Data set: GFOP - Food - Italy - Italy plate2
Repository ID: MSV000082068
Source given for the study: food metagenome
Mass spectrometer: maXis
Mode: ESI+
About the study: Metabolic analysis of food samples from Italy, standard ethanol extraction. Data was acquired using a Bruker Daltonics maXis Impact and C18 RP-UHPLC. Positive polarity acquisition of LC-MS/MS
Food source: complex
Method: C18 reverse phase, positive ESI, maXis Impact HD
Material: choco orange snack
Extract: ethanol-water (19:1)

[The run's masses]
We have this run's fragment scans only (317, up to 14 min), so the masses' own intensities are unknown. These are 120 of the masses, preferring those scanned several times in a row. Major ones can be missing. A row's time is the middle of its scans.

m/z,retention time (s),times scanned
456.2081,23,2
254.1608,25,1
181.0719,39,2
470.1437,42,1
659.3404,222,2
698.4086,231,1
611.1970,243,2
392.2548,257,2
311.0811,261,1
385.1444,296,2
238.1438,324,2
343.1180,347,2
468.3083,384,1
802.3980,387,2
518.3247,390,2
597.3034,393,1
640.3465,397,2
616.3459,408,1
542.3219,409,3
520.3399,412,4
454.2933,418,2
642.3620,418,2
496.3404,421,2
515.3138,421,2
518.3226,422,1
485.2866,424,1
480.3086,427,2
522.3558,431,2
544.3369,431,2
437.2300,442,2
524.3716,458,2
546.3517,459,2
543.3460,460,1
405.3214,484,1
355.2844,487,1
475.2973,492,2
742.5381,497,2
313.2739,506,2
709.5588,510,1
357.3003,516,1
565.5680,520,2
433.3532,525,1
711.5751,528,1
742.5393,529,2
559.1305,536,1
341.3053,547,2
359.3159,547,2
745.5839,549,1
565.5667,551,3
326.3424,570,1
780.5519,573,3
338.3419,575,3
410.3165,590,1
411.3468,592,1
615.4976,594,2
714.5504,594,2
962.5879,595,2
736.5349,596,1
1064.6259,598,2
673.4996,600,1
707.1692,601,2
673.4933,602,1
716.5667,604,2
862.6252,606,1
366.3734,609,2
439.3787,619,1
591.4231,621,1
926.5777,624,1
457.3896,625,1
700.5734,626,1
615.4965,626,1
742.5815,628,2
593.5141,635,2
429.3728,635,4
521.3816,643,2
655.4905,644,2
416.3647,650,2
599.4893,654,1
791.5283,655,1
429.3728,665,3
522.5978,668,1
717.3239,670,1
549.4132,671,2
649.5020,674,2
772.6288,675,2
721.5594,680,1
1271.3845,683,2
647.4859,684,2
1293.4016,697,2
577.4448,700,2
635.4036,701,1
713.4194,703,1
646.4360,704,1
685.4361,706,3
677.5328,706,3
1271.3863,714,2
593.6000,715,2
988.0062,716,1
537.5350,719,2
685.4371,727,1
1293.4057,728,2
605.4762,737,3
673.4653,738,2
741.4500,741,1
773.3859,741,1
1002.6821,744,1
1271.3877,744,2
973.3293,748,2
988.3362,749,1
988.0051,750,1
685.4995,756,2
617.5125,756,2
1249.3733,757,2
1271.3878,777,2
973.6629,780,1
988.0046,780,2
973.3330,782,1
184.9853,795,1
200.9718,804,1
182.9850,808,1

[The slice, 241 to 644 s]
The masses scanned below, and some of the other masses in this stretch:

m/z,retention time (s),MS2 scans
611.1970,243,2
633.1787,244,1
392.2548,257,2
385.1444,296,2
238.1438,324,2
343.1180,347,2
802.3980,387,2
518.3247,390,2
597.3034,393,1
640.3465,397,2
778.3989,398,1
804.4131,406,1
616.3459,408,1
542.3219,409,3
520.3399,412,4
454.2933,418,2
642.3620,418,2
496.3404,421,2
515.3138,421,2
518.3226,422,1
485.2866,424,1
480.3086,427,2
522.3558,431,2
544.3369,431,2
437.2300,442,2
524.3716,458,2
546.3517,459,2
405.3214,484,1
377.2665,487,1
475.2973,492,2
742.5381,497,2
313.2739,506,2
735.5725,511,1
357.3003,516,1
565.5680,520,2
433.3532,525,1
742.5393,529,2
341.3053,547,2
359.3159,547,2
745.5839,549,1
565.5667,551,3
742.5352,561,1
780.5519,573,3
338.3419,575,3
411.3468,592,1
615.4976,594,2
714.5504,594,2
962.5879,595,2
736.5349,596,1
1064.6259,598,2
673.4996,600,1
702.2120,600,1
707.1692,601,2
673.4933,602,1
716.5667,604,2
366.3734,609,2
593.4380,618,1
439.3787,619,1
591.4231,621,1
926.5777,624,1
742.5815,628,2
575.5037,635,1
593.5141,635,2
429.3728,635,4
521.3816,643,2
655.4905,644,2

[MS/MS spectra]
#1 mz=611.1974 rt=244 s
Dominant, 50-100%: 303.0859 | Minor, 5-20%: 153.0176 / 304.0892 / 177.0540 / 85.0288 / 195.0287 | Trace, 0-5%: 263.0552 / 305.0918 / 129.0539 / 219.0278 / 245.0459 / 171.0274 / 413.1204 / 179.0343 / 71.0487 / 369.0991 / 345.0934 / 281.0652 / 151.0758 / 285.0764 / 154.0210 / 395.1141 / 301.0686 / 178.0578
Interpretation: Tentatively Hesperidin, COc1ccc(C2CC(=O)c3c(O)cc(OC4OC(COC5OC(C)C(O)C(O)C5O)C(O)C(O)C4O)cc3O2)cc1O or a related isomer (C28H34O15, [M+H]+).
Peak assignments: 85.0288: C4H5O2+ | 153.0176: C7H5O4+ | 177.0540: C10H9O3+ | 195.0287: C9H7O5+ | 263.0552: C13H11O6+ | 303.0859: C16H15O6+

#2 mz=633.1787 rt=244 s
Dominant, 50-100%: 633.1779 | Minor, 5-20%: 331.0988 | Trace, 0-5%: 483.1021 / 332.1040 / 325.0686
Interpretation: Elutes with scan 1, and together they fit one molecule, C28H34O15, as [M+H]+ there and [M+Na]+ here. Hesperidin, COc1ccc(C2CC(=O)c3c(O)cc(OC4OC(COC5OC(C)C(O)C(O)C5O)C(O)C(O)C4O)cc3O2)cc1O or a close isomer (C28H34O15, [M+Na]+).
Peak assignments: 325.0686: C16H14NaO6+ | 331.0988: C12H20NaO9+ | 633.1779: C28H34NaO15+ precursor
Ranked candidates for C28H34O15 [M+Na]+: Hesperidin, COc1ccc(C2CC(=O)c3c(O)cc(OC4OC(COC5OC(C)C(O)C(O)C5O)C(O)C(O)C4O)cc3O2)cc1O, p=23% | Clematin, COc1cc(C2CC(=O)c3c(O)cc(OC4OC(COC5OC(C)C(O)C(O)C5O)C(O)C(O)C4O)cc3O2)ccc1O, p=9% | Neohesperidin, COc1ccc(C2CC(=O)c3c(O)cc(OC4OC(CO)C(O)C(O)C4OC4OC(C)C(O)C(O)C4O)cc3O2)cc1O, p=5% | not listed, p=63%

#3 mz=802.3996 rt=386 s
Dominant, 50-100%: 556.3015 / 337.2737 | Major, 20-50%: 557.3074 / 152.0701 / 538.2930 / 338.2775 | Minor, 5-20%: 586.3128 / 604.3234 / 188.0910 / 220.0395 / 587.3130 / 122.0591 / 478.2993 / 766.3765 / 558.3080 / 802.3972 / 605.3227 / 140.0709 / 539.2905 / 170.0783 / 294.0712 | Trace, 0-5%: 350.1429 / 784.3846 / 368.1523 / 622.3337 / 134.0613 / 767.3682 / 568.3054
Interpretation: Low-mass fragments fit 152.0701 C8H10NO2+, 140.0709 C7H10NO2+. No formula scored well. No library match.

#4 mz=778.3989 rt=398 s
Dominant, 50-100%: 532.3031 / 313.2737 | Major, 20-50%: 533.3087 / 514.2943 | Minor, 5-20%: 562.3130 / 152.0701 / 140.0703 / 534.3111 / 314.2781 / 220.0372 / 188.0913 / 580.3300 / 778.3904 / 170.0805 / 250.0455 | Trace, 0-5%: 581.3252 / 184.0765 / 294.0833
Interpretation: Low-mass fragments fit 152.0701 C8H10NO2+, 140.0703 C7H10NO2+. No formula scored well. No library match.

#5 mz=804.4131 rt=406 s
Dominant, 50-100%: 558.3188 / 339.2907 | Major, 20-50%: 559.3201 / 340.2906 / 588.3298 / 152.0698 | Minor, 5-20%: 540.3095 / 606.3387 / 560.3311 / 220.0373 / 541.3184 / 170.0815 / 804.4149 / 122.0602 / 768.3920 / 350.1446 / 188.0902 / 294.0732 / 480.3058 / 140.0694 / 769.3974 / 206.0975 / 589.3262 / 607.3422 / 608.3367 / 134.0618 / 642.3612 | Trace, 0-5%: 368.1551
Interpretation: Low-mass fragments fit 170.0815 C8H12NO3+, 122.0602 C7H8NO+. No formula scored well. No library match.

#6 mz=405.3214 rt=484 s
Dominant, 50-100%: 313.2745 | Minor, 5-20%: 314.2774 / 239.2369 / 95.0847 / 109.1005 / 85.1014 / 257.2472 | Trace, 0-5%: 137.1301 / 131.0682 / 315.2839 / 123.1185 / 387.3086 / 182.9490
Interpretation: Tentatively [3-(2,3-dihydroxypropoxy)-2-hydroxypropyl] hexadecanoate, CCCCCCCCCCCCCCCC(=O)OCC(O)COCC(O)CO or a related isomer (C22H44O6, [M+H]+).
Peak assignments: 85.1014: C6H13+ | 95.0847: C7H11+ | 109.1005: C8H13+ | 239.2369: C16H31O+ | 257.2472: C16H33O2+ | 313.2745: C19H37O3+
Ranked candidates for C22H44O6 [M+H]+: [3-(2,3-dihydroxypropoxy)-2-hydroxypropyl] hexadecanoate, CCCCCCCCCCCCCCCC(=O)OCC(O)COCC(O)CO, p=29% | CCCCCCCCCCCCCCCC(=O)OC(CO)COCC(O)CO (in silico), p=3% | not listed, p=68%

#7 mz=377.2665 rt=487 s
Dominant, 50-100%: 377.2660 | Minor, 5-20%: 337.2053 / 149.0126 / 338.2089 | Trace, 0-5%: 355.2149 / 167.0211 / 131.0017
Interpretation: Ion formula C21H38NaO4+; adduct and structure open. This ion alone may not settle the call.

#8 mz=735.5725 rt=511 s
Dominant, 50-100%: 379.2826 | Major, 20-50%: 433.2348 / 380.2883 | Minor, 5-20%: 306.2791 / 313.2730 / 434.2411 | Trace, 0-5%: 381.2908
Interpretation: Best ion formula, uncertain: C42H80NaO8+.
Peak assignments: 313.2730: C19H37O3+

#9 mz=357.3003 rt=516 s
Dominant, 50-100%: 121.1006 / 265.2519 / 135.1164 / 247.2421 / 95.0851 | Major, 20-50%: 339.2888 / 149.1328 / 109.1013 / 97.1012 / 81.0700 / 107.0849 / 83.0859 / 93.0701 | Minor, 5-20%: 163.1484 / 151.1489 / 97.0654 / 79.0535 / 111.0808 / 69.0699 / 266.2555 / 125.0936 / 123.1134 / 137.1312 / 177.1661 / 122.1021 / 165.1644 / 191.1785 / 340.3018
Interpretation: [M+H]+ of MG 18:1, C21H40O4; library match, given at the level the spectrum supports.
Peak assignments: 81.0700: C6H9+ | 83.0859: C6H11+ | 93.0701: C7H9+ | 95.0851: C7H11+ | 97.0654: C6H9O+ | 97.1012: C7H13+ | 107.0849: C8H11+ | 109.1013: C8H13+ | 111.0808: C7H11O+ | 121.1006: C9H13+ | 135.1164: C10H15+ | 149.1328: C11H17+ | 151.1489: C11H19+ | 163.1484: C12H19+ | 165.1644: C12H21+ | 191.1785: C14H23+ | 247.2421: C18H31+ | 265.2519: C18H33O+ | 339.2888: C21H39O3+

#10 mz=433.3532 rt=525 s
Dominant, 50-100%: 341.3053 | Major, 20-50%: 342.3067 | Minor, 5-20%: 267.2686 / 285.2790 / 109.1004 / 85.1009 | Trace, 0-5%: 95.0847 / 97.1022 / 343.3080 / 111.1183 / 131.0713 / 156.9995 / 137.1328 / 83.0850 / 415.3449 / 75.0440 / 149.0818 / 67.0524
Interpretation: Tentatively 3-(2,3-Dihydroxypropoxy)-2-hydroxypropyl stearate, CCCCCCCCCCCCCCCCCC(=O)OCC(O)COCC(O)CO or a related isomer (C24H48O6, [M+H]+).
Peak assignments: 85.1009: C6H13+ | 95.0847: C7H11+ | 109.1004: C8H13+ | 267.2686: C18H35O+ | 285.2790: C18H37O2+ | 341.3053: C21H41O3+

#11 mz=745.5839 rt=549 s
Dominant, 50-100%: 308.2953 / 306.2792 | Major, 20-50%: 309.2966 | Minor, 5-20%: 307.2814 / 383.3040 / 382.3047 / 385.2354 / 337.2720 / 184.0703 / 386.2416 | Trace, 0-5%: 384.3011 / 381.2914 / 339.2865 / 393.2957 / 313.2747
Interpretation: Best ion formula, uncertain: C42H81O10+. This ion alone may not settle the call. Some main peaks are unassigned, so the spectrum may be mixed.

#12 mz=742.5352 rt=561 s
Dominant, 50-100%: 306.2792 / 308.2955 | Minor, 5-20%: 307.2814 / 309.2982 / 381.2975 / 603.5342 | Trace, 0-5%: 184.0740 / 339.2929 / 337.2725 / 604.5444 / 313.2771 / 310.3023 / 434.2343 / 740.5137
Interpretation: Best ion formula, uncertain: C41H77NO8P+.
Peak assignments: 184.0740: C5H15NO4P+ | 306.2792: C20H36NO+ | 308.2955: C20H38NO+ | 337.2725: C21H37O3+ | 603.5342: C39H71O4+

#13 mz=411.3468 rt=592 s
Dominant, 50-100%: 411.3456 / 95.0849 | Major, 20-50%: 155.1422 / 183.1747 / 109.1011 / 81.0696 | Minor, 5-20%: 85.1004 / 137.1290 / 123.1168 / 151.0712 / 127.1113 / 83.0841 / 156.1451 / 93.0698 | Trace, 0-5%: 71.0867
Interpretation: Best ion formula, uncertain: C25H47O4+.
Peak assignments: 81.0696: C6H9+ | 85.1004: C6H13+ | 93.0698: C7H9+ | 95.0849: C7H11+ | 109.1011: C8H13+ | 123.1168: C9H15+ | 127.1113: C8H15O+ | 155.1422: C10H19O+ | 183.1747: C12H23O+ | 411.3456: C25H47O4+ precursor

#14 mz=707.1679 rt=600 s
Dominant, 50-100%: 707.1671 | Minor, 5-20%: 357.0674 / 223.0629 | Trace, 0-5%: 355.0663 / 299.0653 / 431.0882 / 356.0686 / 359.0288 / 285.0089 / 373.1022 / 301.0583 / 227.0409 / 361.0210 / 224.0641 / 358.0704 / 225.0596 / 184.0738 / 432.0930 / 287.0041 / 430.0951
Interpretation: Likely siloxane background ion. A better scan would help confirm this.

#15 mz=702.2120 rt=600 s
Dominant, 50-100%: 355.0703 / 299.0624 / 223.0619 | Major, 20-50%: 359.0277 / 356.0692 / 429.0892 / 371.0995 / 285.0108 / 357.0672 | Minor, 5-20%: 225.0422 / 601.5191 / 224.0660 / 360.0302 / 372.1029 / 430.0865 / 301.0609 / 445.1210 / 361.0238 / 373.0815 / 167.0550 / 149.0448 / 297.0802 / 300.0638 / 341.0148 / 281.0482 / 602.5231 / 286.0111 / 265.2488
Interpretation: Likely siloxane background ion.

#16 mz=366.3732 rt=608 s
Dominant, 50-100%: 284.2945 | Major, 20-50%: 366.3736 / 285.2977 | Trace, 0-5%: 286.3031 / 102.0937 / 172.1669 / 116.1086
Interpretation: [M+H]+ of C24H47NO; probably N-cyclohexyloctadecanamide, CCCCCCCCCCCCCCCCCC(=O)NC1CCCCC1 or a near isomer.
Peak assignments: 284.2945: C18H38NO+ | 366.3736: C24H48NO+ precursor

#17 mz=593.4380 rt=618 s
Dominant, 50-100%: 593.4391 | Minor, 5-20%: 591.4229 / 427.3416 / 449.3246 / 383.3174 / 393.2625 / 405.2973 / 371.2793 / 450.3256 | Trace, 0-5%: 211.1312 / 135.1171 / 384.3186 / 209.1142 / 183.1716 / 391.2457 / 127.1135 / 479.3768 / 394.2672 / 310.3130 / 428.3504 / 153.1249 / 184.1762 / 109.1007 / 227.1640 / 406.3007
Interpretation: Ion formula C33H62NaO7+; adduct and structure open.

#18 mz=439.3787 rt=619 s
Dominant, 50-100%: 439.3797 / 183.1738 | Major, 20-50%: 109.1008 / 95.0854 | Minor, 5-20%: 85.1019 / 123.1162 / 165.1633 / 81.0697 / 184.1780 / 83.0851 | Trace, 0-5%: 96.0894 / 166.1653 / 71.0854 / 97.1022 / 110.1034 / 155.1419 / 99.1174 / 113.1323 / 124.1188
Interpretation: Ion formula C27H51O4+; adduct and structure open.
Peak assignments: 71.0854: C5H11+ | 81.0697: C6H9+ | 83.0851: C6H11+ | 85.1019: C6H13+ | 95.0854: C7H11+ | 109.1008: C8H13+ | 123.1162: C9H15+ | 165.1633: C12H21+ | 183.1738: C12H23O+ | 439.3797: C27H51O4+ precursor

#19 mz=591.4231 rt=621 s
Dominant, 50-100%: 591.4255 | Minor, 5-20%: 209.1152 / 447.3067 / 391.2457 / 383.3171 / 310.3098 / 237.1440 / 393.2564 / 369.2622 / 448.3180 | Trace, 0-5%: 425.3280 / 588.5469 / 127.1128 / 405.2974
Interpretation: Best ion formula, uncertain: C33H60NaO7+. A better scan would help confirm this.
Peak assignments: 209.1152: C10H18NaO3+ | 369.2622: C21H37O5+ | 391.2457: C21H36NaO5+ | 405.2974: C23H42NaO4+ | 447.3067: C25H44NaO5+ | 591.4255: C33H60NaO7+ precursor

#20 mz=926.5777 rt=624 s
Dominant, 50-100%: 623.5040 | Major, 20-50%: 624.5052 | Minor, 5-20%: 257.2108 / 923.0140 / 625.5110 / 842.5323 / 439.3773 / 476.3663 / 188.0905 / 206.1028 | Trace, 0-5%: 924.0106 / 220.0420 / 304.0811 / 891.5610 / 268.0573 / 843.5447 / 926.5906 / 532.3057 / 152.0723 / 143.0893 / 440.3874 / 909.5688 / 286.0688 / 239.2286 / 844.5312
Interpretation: Tentatively CCC=CCC=CCC=CCC=CCC=CCC=CCCC(=O)OC(COC(=O)CCCCCCCCCCCCCCC)COP(=O)(O)OCCNCC1(O)OCC(O)C(O)C1O or a related isomer (C49H84NO13P, [M+H]+). Likely class: Glycerophospholipids.
Peak assignments: 206.1028: C8H16NO5+ | 257.2108: C15H29O3+ | 439.3773: C27H51O4+ | 623.5040: C41H67O4+ | 842.5323: C48H77NO9P+

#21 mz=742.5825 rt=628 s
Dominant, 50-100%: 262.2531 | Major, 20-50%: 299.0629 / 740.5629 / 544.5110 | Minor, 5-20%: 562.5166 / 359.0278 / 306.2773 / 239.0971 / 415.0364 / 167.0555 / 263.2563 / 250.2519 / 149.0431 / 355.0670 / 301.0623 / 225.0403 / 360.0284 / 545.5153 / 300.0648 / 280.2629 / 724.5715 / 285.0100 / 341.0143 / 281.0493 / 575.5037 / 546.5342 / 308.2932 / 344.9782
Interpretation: Likely formula C42H79NO9 ([M+H]+, ion C42H80NO9+).

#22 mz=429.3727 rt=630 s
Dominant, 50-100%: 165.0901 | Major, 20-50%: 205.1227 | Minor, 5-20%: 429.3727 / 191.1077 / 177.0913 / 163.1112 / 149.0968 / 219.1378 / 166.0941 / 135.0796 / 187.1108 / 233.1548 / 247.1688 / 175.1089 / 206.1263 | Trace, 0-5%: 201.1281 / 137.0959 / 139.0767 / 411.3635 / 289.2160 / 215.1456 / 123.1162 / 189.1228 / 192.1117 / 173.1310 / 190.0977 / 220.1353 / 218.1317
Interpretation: Likely formula C29H48O2 ([M+H]+, ion C29H49O2+). Likely class: Prenol lipids.
Peak assignments: 135.0796: C9H11O+ | 137.0959: C9H13O+ | 149.0968: C10H13O+ | 163.1112: C11H15O+ | 165.0901: C10H13O2+ | 177.0913: C11H13O2+ | 187.1108: C13H15O+ | 201.1281: C14H17O+ | 205.1227: C13H17O2+ | 219.1378: C14H19O2+ | 247.1688: C16H23O2+ | 429.3727: C29H49O2+ precursor

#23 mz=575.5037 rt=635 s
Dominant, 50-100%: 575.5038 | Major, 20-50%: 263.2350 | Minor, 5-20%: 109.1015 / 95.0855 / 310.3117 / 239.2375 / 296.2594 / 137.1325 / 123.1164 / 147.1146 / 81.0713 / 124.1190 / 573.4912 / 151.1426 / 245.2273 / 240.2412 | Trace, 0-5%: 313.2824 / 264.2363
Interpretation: Best ion formula, uncertain: C37H67O4+. The call may need more than this one scan.

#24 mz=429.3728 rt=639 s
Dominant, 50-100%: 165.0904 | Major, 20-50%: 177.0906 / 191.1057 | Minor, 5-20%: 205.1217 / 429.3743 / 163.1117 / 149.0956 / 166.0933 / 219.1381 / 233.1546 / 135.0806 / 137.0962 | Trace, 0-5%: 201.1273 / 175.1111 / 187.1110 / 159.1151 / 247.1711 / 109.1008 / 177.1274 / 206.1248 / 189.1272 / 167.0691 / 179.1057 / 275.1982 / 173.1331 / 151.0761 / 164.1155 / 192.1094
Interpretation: Likely formula C29H48O2 ([M+H]+, ion C29H49O2+). Likely class: Prenol lipids.
Peak assignments: 135.0806: C9H11O+ | 137.0962: C9H13O+ | 149.0956: C10H13O+ | 163.1117: C11H15O+ | 165.0904: C10H13O2+ | 175.1111: C12H15O+ | 177.0906: C11H13O2+ | 191.1057: C12H15O2+ | 201.1273: C14H17O+ | 205.1217: C13H17O2+ | 219.1381: C14H19O2+ | 429.3743: C29H49O2+ precursor

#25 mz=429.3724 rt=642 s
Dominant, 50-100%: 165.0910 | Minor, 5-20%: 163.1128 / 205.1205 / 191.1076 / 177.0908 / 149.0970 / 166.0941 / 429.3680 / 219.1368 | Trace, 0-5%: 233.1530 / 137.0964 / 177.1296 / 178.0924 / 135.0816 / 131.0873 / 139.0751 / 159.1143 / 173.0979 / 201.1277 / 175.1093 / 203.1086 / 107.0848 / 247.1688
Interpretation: Ion formula C29H49O2+; adduct and structure open. A better scan would help confirm this.
Peak assignments: 137.0964: C9H13O+ | 165.0910: C10H13O2+ | 177.0908: C11H13O2+ | 219.1368: C14H19O2+ | 233.1530: C15H21O2+ | 429.3680: C29H49O2+ precursor

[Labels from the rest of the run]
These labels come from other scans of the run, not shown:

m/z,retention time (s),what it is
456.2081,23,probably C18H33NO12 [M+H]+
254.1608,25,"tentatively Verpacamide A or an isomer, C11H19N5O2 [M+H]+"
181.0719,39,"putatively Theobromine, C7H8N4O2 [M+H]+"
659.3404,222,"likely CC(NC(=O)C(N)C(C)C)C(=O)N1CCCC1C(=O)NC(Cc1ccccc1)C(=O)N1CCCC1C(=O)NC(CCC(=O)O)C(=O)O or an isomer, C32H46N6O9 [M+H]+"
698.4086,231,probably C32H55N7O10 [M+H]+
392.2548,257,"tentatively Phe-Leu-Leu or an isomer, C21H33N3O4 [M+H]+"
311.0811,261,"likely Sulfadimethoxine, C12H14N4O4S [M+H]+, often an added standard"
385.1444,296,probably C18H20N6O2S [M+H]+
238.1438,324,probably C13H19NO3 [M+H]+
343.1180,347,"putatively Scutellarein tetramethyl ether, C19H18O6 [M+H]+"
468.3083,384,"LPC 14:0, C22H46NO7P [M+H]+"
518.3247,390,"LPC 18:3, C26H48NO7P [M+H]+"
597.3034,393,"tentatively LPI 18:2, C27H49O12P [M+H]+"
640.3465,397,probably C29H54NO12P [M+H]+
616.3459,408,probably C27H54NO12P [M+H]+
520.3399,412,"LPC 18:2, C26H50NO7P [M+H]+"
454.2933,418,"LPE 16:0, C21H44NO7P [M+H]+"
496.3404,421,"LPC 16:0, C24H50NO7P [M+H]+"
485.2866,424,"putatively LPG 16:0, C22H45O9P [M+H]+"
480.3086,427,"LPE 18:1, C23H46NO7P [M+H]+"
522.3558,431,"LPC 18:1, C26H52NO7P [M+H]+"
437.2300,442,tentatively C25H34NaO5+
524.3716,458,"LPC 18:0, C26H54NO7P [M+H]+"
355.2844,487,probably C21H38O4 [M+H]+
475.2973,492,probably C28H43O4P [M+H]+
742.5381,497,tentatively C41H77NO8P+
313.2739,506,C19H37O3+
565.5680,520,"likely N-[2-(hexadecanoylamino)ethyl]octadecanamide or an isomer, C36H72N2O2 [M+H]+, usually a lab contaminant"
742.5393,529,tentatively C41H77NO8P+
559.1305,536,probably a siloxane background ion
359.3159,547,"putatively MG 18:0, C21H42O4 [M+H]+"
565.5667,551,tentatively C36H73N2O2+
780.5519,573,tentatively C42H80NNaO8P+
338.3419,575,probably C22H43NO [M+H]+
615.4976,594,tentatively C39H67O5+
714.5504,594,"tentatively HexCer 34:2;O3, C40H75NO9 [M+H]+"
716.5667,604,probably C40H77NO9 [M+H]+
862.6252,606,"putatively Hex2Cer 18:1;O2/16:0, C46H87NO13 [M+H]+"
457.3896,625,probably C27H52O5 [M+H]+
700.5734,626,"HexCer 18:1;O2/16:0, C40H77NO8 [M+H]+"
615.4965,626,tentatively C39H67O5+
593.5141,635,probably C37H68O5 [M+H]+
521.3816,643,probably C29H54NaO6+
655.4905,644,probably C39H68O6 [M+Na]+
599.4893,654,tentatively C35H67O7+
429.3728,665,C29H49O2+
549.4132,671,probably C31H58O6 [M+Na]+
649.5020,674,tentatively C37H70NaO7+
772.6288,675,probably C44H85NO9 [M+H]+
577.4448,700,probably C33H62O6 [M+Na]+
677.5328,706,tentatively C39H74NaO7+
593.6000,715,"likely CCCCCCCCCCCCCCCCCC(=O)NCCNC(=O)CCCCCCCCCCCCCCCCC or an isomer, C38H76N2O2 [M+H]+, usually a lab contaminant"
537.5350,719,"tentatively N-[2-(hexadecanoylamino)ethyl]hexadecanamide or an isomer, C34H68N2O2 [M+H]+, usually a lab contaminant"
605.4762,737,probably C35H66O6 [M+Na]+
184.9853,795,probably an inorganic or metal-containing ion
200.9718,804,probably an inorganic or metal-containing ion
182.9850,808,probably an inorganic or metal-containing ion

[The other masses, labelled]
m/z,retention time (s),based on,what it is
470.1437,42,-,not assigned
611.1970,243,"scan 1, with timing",probably [M+H]+ of the molecule that gives 633.1787 (Hesperidin or an isomer)
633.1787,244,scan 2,"Hesperidin or an isomer, C28H34O15 [M+Na]+"
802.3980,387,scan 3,not assigned
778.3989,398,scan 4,not assigned
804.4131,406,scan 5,not assigned
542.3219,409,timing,probably [M+Na]+ of the molecule that gives 520.3399 (LPC 18:2)
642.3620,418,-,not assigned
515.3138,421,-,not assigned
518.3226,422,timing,probably [M+Na]+ of the molecule that gives 496.3404 (LPC 16:0)
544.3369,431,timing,probably [M+Na]+ of the molecule that gives 522.3558 (LPC 18:1)
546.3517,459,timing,probably [M+Na]+ of the molecule that gives 524.3716 (LPC 18:0)
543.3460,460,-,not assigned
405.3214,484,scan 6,"tentatively [3-(2,3-dihydroxypropoxy)-2-hydroxypropyl] hexadecanoate or an isomer, C22H44O6 [M+H]+, usually a lab contaminant"
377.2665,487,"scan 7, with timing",probably [M+Na]+ of the molecule that gives 355.2844 (C21H38O4)
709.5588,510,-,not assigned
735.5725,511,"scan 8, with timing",probably [2M+Na]+ of the molecule that gives 357.3003 (putatively MG 18:1)
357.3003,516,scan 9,"putatively MG 18:1, C21H40O4 [M+H]+"
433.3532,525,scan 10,"tentatively 3-(2,3-Dihydroxypropoxy)-2-hydroxypropyl stearate or an isomer, C24H48O6 [M+H]+, usually a lab contaminant"
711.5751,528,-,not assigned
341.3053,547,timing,probably [M+H-H2O]+ of the molecule that gives 359.3159 (putatively MG 18:0)
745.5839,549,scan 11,tentatively C42H81O10+ (the spectrum may be mixed)
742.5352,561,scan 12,tentatively C41H77NO8P+
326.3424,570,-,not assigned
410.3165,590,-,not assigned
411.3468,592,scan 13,tentatively C25H47O4+
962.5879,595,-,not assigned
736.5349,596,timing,probably [M+Na]+ of the molecule that gives 714.5504 (tentatively HexCer 34:2;O3)
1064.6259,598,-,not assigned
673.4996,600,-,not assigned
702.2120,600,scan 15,probably a siloxane background ion
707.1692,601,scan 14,probably a siloxane background ion
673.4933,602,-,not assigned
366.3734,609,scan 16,"likely N-cyclohexyloctadecanamide or an isomer, C24H47NO [M+H]+, usually a lab contaminant"
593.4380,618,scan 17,probably C33H62NaO7+
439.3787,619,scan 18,C27H51O4+
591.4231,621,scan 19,tentatively C33H60NaO7+
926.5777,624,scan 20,"tentatively CCC=CCC=CCC=CCC=CCC=CCC=CCCC(=O)OC(COC(=O)CCCCCCCCCCCCCCC)COP(=O)(O)OCCNCC1(O)OCC(O)C(O)C1O or an isomer, C49H84NO13P [M+H]+"
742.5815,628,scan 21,probably C42H79NO9 [M+H]+
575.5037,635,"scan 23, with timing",probably [M+H-H2O]+ of the molecule that gives 593.5141 (C37H68O5)
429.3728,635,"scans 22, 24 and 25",probably C29H48O2 [M+H]+
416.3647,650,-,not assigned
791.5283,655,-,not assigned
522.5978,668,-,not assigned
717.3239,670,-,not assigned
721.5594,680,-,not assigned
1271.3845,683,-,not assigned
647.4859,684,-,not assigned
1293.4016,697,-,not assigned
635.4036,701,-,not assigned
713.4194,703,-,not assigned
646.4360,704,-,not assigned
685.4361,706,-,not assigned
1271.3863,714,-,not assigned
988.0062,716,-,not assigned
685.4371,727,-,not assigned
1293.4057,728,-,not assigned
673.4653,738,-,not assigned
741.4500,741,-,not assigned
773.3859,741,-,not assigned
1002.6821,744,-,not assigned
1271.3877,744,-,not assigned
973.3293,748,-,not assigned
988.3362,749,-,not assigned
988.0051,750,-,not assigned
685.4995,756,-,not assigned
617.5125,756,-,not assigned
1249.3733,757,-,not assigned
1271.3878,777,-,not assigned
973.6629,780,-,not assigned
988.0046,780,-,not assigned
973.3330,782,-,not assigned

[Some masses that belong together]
- At 244 s, 2 masses probably come from one molecule, Hesperidin or an isomer (C28H34O15): 633.1787 [M+Na]+ and 611.1970 [M+H]+.
- At 412 s, 2 masses probably come from one molecule, LPC 18:2 (C26H50NO7P): 520.3399 [M+H]+ and 542.3219 [M+Na]+.
- At 421 s, 2 masses probably come from one molecule, LPC 16:0 (C24H50NO7P): 496.3404 [M+H]+ and 518.3226 [M+Na]+.
- At 431 s, 2 masses probably come from one molecule, LPC 18:1 (C26H52NO7P): 522.3558 [M+H]+ and 544.3369 [M+Na]+.
- At 458 s, 2 masses probably come from one molecule, LPC 18:0 (C26H54NO7P): 524.3716 [M+H]+ and 546.3517 [M+Na]+.
- At 487 s, 2 masses probably come from one molecule, C21H38O4: 355.2844 [M+H]+ and 377.2665 [M+Na]+.
- At 516 s, 2 masses probably come from one molecule, putatively MG 18:1 (C21H40O4): 357.3003 [M+H]+ and 735.5725 [2M+Na]+.
- At 547 s, 2 masses probably come from one molecule, putatively MG 18:0 (C21H42O4): 359.3159 [M+H]+ and 341.3053 [M+H-H2O]+.
- At 594 s, 2 masses probably come from one molecule, tentatively HexCer 34:2;O3 (C40H75NO9): 714.5504 [M+H]+ and 736.5349 [M+Na]+.
- At 635 s, 2 masses probably come from one molecule, C37H68O5: 593.5141 [M+H]+ and 575.5037 [M+H-H2O]+.